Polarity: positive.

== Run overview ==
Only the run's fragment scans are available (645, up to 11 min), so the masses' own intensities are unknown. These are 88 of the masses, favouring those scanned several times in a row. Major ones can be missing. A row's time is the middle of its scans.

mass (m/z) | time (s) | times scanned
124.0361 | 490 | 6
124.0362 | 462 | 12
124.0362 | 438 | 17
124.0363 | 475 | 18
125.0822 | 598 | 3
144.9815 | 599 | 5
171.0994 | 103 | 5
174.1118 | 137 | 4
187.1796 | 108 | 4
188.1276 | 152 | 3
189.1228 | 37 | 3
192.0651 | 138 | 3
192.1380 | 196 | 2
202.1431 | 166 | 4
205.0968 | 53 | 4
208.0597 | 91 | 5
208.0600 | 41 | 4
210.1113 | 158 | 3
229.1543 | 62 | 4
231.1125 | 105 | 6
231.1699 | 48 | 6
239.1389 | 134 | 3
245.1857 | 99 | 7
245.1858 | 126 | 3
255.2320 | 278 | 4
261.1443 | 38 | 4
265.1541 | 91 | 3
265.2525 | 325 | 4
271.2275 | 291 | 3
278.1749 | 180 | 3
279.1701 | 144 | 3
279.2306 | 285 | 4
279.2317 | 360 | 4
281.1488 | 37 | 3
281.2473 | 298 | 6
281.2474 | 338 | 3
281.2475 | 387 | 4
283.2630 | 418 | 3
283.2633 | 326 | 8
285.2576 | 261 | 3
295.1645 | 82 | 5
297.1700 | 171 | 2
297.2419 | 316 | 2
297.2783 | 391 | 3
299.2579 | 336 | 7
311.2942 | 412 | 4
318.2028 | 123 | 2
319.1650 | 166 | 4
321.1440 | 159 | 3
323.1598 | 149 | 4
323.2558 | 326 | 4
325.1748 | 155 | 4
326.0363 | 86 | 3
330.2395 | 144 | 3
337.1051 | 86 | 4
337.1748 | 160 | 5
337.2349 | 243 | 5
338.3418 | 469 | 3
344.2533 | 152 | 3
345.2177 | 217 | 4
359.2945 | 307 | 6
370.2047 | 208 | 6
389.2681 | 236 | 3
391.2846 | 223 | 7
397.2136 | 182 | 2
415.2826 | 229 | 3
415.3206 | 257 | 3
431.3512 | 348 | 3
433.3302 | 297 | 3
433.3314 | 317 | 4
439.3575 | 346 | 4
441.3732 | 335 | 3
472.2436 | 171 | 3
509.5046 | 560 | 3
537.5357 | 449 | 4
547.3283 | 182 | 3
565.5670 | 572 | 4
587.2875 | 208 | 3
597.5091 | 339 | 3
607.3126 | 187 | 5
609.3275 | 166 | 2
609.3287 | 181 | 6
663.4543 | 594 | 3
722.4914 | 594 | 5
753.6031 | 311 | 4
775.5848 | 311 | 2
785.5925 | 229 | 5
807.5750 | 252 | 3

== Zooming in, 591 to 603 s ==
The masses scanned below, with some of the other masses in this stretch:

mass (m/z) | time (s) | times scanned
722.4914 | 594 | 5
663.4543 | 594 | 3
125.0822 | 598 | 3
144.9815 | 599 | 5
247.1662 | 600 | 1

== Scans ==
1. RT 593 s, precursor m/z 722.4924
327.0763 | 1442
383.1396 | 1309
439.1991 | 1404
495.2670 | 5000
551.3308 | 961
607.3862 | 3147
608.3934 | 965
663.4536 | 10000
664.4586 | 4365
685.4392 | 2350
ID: Best ion formula, uncertain: C44H69NO5P+. (p = 0.58).
Peaks: 663.4536 C42H64O4P+ | 607.3862 C38H56O4P+ | 495.2670 C30H40O4P+ | 439.1991 C26H32O4P+ | 327.0763 C18H16O4P+

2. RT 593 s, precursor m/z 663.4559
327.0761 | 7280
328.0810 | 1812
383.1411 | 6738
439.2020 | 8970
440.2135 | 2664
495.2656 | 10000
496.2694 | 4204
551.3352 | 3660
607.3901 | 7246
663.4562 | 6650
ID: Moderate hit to Tris(2,4-di-tert-butylphenyl)phosphate, c1c(C(C)(C)C)ccc(OP(=O)(Oc2ccc(C(C)(C)C)cc2C(C)(C)C)Oc2ccc(C(C)(C)C)cc2C(C)(C)C)c1C(C)(C)C; C42H63O4P as [M+H]+. The formula is firmer than the structure. Class: Organic acids and derivatives > Organic phosphoric acids and derivatives.
Peaks: 663.4562 C42H64O4P+ precursor | 607.3901 C38H56O4P+ | 495.2656 C30H40O4P+ | 439.2020 C26H32O4P+ | 383.1411 C22H24O4P+ | 327.0761 C18H16O4P+

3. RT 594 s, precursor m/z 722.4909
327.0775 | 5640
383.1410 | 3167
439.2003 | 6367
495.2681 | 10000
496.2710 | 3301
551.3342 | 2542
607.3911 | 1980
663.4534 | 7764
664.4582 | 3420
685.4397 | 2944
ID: Best ion formula, uncertain: C44H69NO5P+.

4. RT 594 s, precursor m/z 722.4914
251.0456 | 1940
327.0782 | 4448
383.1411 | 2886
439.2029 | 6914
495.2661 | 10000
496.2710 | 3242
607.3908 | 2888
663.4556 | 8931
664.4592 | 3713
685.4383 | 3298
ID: Best ion formula, uncertain: C44H69NO5P+. (p = 0.58).
Peaks: 663.4556 C42H64O4P+ | 607.3908 C38H56O4P+ | 495.2661 C30H40O4P+ | 439.2029 C26H32O4P+ | 251.0456 C12H12O4P+

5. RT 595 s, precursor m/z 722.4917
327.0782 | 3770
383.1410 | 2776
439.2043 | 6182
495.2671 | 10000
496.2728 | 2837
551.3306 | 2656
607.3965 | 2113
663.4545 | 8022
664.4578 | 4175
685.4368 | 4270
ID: Best ion formula, uncertain: C44H69NO5P+. (p = 0.58).
Peaks: 664.4578 C42H65O4P+• | 663.4545 C42H64O4P+ | 551.3306 C34H48O4P+ | 495.2671 C30H40O4P+ | 439.2043 C26H32O4P+

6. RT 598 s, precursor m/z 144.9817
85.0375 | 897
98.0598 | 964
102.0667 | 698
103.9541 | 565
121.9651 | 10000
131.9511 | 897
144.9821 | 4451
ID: Best ion formula, uncertain: C2H7ClO3P+. This scan alone may not settle the call. Some main peaks are unassigned, so the spectrum may be mixed.

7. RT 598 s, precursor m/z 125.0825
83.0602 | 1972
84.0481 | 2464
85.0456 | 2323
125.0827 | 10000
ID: Ion C5H9N4+, likely [M+H]+ of C5H8N4; structure open.

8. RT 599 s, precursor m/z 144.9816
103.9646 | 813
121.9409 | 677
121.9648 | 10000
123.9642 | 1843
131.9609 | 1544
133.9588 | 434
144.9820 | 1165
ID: Likely inorganic or metal-containing ion. (p = 0.80)

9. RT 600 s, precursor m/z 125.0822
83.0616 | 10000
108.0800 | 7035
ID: Best ion formula, uncertain: C5H9N4+. This scan alone may not settle the call.

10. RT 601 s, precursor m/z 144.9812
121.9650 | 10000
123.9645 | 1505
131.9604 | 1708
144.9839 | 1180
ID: Likely inorganic or metal-containing ion. (p = 0.80)

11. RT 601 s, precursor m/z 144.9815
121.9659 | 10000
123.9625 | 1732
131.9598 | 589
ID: Likely inorganic or metal-containing ion. (p = 0.80)

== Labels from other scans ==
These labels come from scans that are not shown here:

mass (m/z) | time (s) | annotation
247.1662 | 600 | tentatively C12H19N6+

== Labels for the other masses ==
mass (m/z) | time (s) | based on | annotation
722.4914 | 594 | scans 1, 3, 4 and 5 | tentatively C44H69NO5P+
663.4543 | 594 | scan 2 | tentatively Tris(2,4-di-tert-butylphenyl)phosphate or an isomer, C42H63O4P [M+H]+, usually a lab contaminant
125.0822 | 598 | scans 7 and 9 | probably C5H8N4 [M+H]+
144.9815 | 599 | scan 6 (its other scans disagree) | tentatively C2H7ClO3P+ (the spectrum may be mixed)